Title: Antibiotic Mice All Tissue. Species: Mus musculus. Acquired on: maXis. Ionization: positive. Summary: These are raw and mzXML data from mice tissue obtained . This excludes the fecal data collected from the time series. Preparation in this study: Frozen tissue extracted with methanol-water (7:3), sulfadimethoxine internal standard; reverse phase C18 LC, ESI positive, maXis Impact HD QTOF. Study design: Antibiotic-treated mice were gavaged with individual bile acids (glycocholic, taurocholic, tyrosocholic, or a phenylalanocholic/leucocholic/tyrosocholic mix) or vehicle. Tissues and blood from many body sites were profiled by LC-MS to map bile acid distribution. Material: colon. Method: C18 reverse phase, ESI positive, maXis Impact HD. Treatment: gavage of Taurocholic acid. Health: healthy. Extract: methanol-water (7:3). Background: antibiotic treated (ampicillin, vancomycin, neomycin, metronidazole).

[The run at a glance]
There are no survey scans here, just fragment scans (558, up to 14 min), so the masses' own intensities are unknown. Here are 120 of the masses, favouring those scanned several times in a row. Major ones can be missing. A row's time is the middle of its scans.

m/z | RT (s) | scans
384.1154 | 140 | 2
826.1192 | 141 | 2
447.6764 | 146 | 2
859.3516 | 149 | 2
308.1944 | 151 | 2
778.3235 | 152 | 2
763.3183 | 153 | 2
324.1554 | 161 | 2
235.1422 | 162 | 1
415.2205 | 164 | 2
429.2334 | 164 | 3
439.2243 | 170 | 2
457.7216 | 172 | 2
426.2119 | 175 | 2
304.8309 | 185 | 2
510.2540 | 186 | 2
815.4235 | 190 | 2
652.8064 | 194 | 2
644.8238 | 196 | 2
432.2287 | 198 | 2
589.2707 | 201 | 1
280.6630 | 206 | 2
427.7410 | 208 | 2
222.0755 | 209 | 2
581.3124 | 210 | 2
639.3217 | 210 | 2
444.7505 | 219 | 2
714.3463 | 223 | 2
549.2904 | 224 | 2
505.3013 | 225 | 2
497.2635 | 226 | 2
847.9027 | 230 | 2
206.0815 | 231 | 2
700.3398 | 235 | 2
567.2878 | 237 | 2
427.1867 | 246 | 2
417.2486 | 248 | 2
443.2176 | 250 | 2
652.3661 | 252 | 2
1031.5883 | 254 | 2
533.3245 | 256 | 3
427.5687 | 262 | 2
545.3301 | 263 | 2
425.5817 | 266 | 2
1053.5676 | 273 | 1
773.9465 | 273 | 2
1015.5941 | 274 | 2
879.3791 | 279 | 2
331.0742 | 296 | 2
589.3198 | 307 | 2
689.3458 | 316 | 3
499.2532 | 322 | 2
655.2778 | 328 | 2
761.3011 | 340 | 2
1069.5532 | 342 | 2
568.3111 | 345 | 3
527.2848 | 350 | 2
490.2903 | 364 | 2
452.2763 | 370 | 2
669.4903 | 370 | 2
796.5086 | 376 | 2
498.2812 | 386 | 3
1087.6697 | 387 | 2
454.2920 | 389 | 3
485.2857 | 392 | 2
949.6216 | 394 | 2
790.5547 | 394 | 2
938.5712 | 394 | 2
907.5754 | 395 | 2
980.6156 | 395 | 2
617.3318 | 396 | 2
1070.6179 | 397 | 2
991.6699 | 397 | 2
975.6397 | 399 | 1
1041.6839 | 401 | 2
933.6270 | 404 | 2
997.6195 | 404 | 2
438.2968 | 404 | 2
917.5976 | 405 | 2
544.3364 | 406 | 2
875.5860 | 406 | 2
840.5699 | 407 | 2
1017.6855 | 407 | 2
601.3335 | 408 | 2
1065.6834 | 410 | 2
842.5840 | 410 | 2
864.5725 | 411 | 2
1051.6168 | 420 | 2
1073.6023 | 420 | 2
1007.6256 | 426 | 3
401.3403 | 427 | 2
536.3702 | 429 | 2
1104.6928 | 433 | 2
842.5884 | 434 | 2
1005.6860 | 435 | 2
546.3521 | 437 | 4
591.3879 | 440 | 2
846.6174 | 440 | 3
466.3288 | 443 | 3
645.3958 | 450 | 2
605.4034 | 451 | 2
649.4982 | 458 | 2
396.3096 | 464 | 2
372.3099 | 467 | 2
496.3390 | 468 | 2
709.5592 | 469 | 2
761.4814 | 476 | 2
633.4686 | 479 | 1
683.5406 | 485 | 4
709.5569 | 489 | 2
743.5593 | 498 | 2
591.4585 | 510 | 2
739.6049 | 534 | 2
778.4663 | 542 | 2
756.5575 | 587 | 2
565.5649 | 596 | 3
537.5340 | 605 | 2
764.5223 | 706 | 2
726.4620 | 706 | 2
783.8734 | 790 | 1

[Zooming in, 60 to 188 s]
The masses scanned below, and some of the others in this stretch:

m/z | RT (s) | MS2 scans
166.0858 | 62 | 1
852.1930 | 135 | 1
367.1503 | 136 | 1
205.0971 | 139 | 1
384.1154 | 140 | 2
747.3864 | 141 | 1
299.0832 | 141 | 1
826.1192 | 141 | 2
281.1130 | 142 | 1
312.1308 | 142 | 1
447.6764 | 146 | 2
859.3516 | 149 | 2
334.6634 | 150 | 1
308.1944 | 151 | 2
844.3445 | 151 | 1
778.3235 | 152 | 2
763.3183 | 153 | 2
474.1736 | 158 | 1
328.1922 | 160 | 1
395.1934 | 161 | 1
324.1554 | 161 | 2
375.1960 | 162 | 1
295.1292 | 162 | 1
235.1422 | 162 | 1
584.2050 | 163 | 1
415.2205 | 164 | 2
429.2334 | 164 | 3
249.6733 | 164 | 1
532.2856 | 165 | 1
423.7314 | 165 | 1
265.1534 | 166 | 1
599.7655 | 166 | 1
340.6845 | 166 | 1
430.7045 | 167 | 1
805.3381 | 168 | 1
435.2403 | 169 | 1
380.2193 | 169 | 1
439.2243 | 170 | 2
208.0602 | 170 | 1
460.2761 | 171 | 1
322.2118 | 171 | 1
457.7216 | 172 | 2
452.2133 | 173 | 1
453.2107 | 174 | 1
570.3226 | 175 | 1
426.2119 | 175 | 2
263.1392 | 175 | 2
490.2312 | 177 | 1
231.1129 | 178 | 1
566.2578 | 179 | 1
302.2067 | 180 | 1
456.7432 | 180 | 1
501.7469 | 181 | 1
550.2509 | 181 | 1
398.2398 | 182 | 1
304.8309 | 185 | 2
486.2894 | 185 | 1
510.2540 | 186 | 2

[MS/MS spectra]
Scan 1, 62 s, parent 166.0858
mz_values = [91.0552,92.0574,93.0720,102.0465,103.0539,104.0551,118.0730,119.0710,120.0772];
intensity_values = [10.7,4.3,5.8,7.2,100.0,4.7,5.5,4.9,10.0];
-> Ion formula probably C9H12NO2+. This scan alone may not settle the call.

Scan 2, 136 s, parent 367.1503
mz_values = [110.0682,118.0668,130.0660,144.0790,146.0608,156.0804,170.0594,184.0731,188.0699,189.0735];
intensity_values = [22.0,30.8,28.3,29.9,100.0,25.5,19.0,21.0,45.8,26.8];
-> Ion formula C17H23N2O7+; adduct and structure open. This scan alone may not settle the call.

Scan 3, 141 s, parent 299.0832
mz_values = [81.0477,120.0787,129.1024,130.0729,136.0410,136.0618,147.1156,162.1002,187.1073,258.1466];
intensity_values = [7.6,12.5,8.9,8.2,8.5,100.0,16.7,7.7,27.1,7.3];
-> By mass alone: 129.1024 C6H13N2O+. No confident formula. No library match.

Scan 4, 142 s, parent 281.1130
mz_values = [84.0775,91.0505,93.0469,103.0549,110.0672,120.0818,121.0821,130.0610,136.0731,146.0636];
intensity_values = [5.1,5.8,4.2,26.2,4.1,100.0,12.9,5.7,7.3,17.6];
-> Ion formula C13H17N2O5+; adduct and structure open. This scan alone may not settle the call.

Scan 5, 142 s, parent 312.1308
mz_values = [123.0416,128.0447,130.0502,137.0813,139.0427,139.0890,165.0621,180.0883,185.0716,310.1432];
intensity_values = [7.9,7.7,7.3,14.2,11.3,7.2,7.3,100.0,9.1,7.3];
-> Mass differences fit C5H8O4 to 180.0883. Fragments: 180.0883 C7H10N5O+, 130.0502 C5H8NO3+, 128.0447 C4H6N3O2+. Ion formula probably C12H18N5O5+. Class: Purine nucleosides.
Structure candidates for C12H17N5O5 [M+H]+, most likely first:
38% N2,N2-Dimethylguanosine, CN(C)c1nc2c(ncn2C2OC(CO)C(O)C2O)c(=O)[nH]1
62% none of these

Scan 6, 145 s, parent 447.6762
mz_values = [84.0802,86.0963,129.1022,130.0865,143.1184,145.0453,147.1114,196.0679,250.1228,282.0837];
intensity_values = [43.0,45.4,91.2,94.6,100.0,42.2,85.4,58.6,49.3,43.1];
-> By mass alone: 130.0865 C6H12NO2+, 129.1022 C6H13N2O+, 86.0963 C5H12N+, 84.0802 C5H10N+. Commonly read as 84.0802 (lysine or pipecolate immonium), though other structures fit. No confident formula. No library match.

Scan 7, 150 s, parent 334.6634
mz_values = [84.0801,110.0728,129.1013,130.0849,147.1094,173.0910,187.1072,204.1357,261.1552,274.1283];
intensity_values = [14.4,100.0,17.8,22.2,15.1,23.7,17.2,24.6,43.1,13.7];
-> By mass alone: 84.0801 C5H10N+. No confident formula. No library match.

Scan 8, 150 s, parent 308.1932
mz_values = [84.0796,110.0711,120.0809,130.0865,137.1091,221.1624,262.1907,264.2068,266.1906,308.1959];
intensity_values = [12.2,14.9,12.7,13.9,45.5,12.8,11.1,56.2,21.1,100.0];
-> By mass alone: 130.0865 C6H12NO2+, 110.0711 C5H8N3+. Commonly read as 110.0711 (histidine immonium), though other structures fit. No confident formula. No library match.

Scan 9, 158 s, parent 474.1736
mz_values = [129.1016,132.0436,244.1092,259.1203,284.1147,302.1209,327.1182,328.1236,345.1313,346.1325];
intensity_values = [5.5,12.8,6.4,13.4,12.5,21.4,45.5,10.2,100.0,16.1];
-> Mass differences fit C5H7NO3 to 345.1313. [M+H]+ of C20H23N7O7, probably Folinic acid, Nc1nc(=O)c2c([nH]1)NCC(CNc1ccc(C(=O)NC(CCC(=O)O)C(=O)O)cc1)N2C=O. Class: Carboxylic acids and derivatives.
Structure candidates for C20H23N7O7 [M+H]+, most likely first:
74% Folinic acid, Nc1nc(=O)c2c([nH]1)NCC(CNc1ccc(C(=O)NC(CCC(=O)O)C(=O)O)cc1)N2C=O
5% CN1C(=O)c2nc(N)nc(=O)n2CC1CNc1ccc(C(=O)NC(CCC(=O)O)C(=O)O)cc1
3% 10-Formyltetrahydrofolate, Nc1nc2c(c(=O)[nH]1)NC(CN(C=O)c1ccc(C(=O)NC(CCC(=O)O)C(=O)O)cc1)CN2
18% none of these

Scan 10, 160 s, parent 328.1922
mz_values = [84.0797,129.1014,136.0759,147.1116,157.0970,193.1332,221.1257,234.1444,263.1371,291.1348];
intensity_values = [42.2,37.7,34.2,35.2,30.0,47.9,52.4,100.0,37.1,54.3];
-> By mass alone: 136.0759 C8H10NO+. Commonly read as 136.0759 (tyrosine immonium), though other structures fit. No confident formula. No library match.

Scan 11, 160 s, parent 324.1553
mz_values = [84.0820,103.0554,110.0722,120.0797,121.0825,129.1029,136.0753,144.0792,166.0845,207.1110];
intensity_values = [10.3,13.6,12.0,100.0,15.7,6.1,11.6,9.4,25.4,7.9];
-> Likely Ala-Ser-Phe, CC(N)C(=O)NC(CO)C(=O)NC(Cc1ccccc1)C(=O)O or a close isomer (C15H21N3O5, [M+H]+). This scan alone may not settle the call.

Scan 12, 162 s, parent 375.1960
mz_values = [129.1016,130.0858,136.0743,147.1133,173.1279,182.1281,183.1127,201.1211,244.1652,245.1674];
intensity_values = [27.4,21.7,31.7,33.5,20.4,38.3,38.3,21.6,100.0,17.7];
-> By mass alone: 173.1279 C8H17N2O2+, 130.0858 C6H12NO2+. No confident formula. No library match.

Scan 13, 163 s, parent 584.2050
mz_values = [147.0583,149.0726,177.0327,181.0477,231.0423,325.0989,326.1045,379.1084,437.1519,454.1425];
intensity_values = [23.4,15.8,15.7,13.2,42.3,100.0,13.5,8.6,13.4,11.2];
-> Likely formula C21H37N5O10S2 ([M+H]+, ion C21H38N5O10S2+). This scan alone may not settle the call.
Structure candidates for C21H37N5O10S2 [M+H]+, most likely first:
16% CC(C)(CO)C(O)C(=O)NCCC(=O)NCCSSCC(NC(=O)CCC(N)C(=O)O)C(=O)NCC(=O)O (in silico)
84% none of these

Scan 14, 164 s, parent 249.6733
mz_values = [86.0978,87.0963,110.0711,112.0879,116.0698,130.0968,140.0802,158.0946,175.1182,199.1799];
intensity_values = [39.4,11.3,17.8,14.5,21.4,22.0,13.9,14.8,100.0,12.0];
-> No confident formula. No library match.

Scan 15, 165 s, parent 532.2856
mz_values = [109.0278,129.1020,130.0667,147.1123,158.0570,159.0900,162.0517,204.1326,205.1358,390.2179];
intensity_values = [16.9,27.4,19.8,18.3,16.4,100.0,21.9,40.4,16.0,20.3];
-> By mass alone: 147.1123 C6H15N2O2+, 129.1020 C6H13N2O+. No confident formula. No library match.

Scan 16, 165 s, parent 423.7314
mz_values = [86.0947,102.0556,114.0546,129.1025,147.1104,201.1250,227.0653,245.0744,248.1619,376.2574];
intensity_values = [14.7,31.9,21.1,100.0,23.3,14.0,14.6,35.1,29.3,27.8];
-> By mass alone: 129.1025 C6H13N2O+, 114.0546 C5H8NO2+. No confident formula. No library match.

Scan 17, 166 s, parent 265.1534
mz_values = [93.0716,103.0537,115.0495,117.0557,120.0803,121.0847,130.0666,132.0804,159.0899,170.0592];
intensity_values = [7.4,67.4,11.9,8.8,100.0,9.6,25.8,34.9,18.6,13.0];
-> Assigned product ions: 170.0592 C11H8NO+, 132.0804 C9H10N+, 120.0803 C8H10N+, 103.0537 C8H7+. Likely formula C14H20N2O3 ([M+H]+, ion C14H21N2O3+).

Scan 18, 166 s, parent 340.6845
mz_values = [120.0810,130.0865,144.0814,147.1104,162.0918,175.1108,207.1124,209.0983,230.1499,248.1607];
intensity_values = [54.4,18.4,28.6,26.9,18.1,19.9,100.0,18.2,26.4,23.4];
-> By mass alone: 130.0865 C6H12NO2+, 120.0810 C8H10N+. Commonly read as 120.0810 (phenylalanine immonium), though other structures fit. No confident formula. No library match.

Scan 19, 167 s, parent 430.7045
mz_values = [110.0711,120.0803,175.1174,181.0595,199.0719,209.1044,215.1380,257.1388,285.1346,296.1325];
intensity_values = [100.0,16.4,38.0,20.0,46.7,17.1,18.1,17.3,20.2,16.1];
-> By mass alone: 120.0803 C8H10N+, 110.0711 C5H8N3+. Commonly read as 120.0803 (phenylalanine immonium), 110.0711 (histidine immonium), though other structures fit. No confident formula. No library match.

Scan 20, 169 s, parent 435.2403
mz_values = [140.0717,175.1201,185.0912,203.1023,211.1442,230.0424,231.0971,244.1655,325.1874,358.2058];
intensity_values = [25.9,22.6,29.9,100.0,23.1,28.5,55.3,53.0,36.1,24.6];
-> No confident formula. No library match.

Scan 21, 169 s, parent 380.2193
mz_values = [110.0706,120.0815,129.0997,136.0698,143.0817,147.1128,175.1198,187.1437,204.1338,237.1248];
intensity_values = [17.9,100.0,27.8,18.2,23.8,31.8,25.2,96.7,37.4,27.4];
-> By mass alone: 147.1128 C6H15N2O2+, 110.0706 C5H8N3+. Commonly read as 110.0706 (histidine immonium), though other structures fit. No confident formula. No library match.

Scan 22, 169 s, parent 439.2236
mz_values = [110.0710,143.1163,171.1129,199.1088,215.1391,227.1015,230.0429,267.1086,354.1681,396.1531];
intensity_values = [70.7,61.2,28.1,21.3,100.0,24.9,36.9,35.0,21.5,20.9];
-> By mass alone: 110.0710 C5H8N3+. Commonly read as 110.0710 (histidine immonium), though other structures fit. No confident formula. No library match.

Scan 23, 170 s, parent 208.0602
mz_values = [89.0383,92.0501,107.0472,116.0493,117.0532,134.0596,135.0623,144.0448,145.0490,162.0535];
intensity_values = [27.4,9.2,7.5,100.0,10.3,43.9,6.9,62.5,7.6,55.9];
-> Mass differences fit CH2O2 to 162.0535, CH2O2 + H2O to 144.0448, C2H2O3 to 134.0596. Likely formula C10H9NO4 ([M+H]+, ion C10H10NO4+). This scan alone may not settle the call.
Structure candidates for C10H9NO4 [M+H]+, most likely first:
20% 2-(6-hydroxy-2-oxo-1,3-dihydroindol-3-yl)acetic acid, O=C(O)CC1C(=O)Nc2cc(O)ccc21
9% 2-(5-hydroxy-2-oxo-1,3-dihydroindol-3-yl)acetic acid, O=C(O)CC1C(=O)Nc2ccc(O)cc21 (in silico)
5% 2-(7-hydroxy-2-oxo-1,3-dihydroindol-3-yl)acetic acid, O=C(O)CC1C(=O)Nc2c(O)cccc21
66% none of these

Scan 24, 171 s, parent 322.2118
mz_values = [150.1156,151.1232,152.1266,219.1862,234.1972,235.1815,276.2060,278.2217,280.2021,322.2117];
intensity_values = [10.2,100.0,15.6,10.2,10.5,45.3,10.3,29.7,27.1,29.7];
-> Mass differences fit C2H2O to 280.2021, CO2 to 278.2217, CH2O2 to 276.2060. Likely formula C17H27N3O3 ([M+H]+, ion C17H28N3O3+). This scan alone may not settle the call.

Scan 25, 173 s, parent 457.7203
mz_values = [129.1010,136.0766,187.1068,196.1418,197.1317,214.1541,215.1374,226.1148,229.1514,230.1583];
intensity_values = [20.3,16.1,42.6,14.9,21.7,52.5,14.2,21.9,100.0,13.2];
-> No confident formula. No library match.

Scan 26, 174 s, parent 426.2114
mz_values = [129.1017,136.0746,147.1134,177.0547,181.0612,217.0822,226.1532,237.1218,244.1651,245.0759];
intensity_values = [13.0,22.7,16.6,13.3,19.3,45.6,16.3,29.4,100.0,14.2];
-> By mass alone: 129.1017 C6H13N2O+. No confident formula. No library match.

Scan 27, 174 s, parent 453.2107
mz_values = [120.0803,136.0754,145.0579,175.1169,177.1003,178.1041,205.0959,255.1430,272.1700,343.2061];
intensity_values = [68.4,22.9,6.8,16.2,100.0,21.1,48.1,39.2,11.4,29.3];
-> Ion formula probably C24H29N4O5+. This scan alone may not settle the call.

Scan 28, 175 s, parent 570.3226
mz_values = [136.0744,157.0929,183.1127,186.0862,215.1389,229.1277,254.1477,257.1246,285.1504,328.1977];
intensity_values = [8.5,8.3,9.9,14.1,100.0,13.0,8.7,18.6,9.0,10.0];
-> Fragments: 257.1246 C10H17N4O4+, 215.1389 C10H19N2O3+. Likely formula C25H43N7O8 ([M+H]+, ion C25H44N7O8+).

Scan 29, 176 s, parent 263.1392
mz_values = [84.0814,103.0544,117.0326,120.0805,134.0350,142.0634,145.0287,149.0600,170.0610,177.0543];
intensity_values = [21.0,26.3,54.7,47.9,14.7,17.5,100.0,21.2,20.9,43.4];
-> Assigned product ions: 145.0287 C9H5O2+, 120.0805 C8H10N+, 117.0326 C8H5O+. Likely formula C14H18N2O3 ([M+H]+, ion C14H19N2O3+). Class: Cinnamic acids and derivatives.
Structure candidates for C14H18N2O3 [M+H]+, most likely first:
33% COc1cc(C=CC(=O)N2CCNCC2)ccc1O
67% none of these

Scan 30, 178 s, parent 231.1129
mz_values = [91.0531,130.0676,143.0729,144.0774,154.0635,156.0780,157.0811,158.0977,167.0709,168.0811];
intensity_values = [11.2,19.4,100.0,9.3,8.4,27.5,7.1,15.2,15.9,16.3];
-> [M+H]+ of C13H14N2O2; a weak lead is Tetrahydroharman-3-carboxylic acid, CC1NC(C(=O)O)Cc2c1[nH]c1ccccc21 or something close to it. Class: Harmala alkaloids. This scan alone may not settle the call.
Structure candidates for C13H14N2O2 [M+H]+, most likely first:
44% Tetrahydroharman-3-carboxylic acid, CC1NC(C(=O)O)Cc2c1[nH]c1ccccc21
5% CC1c2c([nH]c3ccccc23)CNC1C(=O)O
4% CC1NCC(C(=O)O)c2c1[nH]c1ccccc21
47% none of these

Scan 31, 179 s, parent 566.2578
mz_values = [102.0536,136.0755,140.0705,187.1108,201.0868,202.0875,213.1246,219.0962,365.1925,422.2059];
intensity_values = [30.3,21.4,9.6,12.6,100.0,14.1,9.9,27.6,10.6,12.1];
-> By mass alone: 140.0705 C7H10NO2+, 136.0755 C8H10NO+. Commonly read as 136.0755 (tyrosine immonium), though other structures fit. No confident formula. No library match.

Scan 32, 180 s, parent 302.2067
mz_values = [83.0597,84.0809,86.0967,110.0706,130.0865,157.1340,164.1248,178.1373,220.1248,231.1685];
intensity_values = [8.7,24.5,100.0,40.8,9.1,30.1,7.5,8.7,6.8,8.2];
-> Assigned ions: 110.0706 C5H8N3+, 86.0967 C5H12N+. Likely formula C14H27N3O4 ([M+H]+, ion C14H28N3O4+).
Structure candidates for C14H27N3O4 [M+H]+, most likely first:
23% Leu-Ala-Val, CC(C)CC(N)C(=O)NC(C)C(=O)NC(C(=O)O)C(C)C
7% Ala-Ile-Val, CCC(C)C(NC(=O)C(C)N)C(=O)NC(C(=O)O)C(C)C
7% Ile-Ala-Val, CCC(C)C(N)C(=O)NC(C)C(=O)NC(C(=O)O)C(C)C
7% Ala-Leu-Val, CC(C)CC(NC(=O)C(C)N)C(=O)NC(C(=O)O)C(C)C
56% none of these

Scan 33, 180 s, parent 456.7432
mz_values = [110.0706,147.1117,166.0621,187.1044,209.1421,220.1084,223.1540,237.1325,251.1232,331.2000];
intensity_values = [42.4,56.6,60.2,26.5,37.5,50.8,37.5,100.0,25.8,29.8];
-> By mass alone: 147.1117 C6H15N2O2+, 110.0706 C5H8N3+. Commonly read as 110.0706 (histidine immonium), though other structures fit. No confident formula. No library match.

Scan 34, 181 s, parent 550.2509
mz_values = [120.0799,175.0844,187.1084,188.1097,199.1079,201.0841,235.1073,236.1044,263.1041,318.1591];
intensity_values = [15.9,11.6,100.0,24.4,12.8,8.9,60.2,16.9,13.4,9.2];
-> Assigned ions: 235.1073 C12H15N2O3+, 199.1079 C9H15N2O3+, 120.0799 C8H10N+. Likely formula C25H35N5O9 ([M+H]+, ion C25H36N5O9+).
Structure candidates for C25H35N5O9 [M+H]+, most likely first:
21% CC(NC(=O)C1CCCN1C(=O)C(NC(=O)C(Cc1ccccc1)NC(=O)C(N)CC(=O)O)C(C)O)C(=O)O (in silico)
79% none of these

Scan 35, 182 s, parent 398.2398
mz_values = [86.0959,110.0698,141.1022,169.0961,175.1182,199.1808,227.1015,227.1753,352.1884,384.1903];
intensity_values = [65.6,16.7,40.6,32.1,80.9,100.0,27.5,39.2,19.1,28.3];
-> By mass alone: 141.1022 C7H13N2O+, 86.0959 C5H12N+. Commonly read as 86.0959 (leucine or isoleucine immonium), though other structures fit. No confident formula. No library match.

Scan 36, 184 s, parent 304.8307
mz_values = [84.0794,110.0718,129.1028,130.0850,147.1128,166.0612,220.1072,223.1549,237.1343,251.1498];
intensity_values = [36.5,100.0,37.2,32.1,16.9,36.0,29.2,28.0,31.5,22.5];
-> No confident formula. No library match.

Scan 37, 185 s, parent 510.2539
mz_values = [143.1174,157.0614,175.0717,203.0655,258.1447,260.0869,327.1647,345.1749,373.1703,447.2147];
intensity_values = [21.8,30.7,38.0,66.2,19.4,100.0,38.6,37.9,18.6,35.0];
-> By mass alone: 143.1174 C7H15N2O+. No confident formula. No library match.

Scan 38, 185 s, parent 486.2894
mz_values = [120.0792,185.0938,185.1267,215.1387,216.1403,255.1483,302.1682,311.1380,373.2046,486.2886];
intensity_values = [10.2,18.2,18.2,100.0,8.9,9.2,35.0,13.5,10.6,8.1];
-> Likely formula C22H39N5O7 ([M+H]+, ion C22H40N5O7+). This scan alone may not settle the call.

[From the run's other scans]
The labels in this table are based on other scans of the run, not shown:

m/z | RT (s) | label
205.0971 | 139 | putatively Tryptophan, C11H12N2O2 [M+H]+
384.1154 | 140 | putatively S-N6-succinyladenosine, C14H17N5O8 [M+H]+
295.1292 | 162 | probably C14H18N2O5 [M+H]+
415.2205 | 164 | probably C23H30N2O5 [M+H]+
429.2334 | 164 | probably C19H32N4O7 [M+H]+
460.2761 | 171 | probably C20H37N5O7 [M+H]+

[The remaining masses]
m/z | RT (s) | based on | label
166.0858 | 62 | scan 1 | tentatively C9H12NO2+
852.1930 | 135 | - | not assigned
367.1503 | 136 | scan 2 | probably C17H23N2O7+
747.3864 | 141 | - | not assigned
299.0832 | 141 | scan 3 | not assigned
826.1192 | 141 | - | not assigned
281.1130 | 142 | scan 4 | probably C13H17N2O5+
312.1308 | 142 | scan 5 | tentatively C12H18N5O5+
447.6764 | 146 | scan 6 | not assigned
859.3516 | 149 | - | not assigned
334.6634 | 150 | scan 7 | not assigned
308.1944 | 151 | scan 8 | not assigned
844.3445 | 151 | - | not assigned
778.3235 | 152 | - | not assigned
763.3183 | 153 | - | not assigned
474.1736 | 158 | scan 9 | likely Folinic acid, C20H23N7O7 [M+H]+
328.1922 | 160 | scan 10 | not assigned
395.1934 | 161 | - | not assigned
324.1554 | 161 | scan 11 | likely Ala-Ser-Phe or an isomer, C15H21N3O5 [M+H]+
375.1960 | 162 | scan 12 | not assigned
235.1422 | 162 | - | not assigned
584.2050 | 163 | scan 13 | probably C21H37N5O10S2 [M+H]+
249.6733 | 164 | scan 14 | not assigned
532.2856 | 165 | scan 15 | not assigned
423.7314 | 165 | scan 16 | not assigned
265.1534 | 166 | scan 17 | probably C14H20N2O3 [M+H]+
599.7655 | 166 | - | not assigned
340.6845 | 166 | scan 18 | not assigned
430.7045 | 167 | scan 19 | not assigned
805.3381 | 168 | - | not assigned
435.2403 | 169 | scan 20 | not assigned
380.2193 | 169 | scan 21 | not assigned
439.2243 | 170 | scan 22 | not assigned
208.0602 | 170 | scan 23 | probably C10H9NO4 [M+H]+
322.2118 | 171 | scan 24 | probably C17H27N3O3 [M+H]+
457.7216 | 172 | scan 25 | not assigned
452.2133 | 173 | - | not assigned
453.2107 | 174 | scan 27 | tentatively C24H29N4O5+
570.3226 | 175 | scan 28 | probably C25H43N7O8 [M+H]+
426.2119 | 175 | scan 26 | not assigned
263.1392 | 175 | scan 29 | probably C14H18N2O3 [M+H]+
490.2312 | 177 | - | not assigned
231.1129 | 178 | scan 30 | tentatively Tetrahydroharman-3-carboxylic acid or an isomer, C13H14N2O2 [M+H]+
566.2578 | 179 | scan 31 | not assigned
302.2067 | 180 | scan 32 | probably C14H27N3O4 [M+H]+
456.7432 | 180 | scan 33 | not assigned
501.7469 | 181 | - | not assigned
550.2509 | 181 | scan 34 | probably C25H35N5O9 [M+H]+
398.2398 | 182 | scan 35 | not assigned
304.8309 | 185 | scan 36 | not assigned
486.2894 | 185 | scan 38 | probably C22H39N5O7 [M+H]+
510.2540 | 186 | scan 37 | not assigned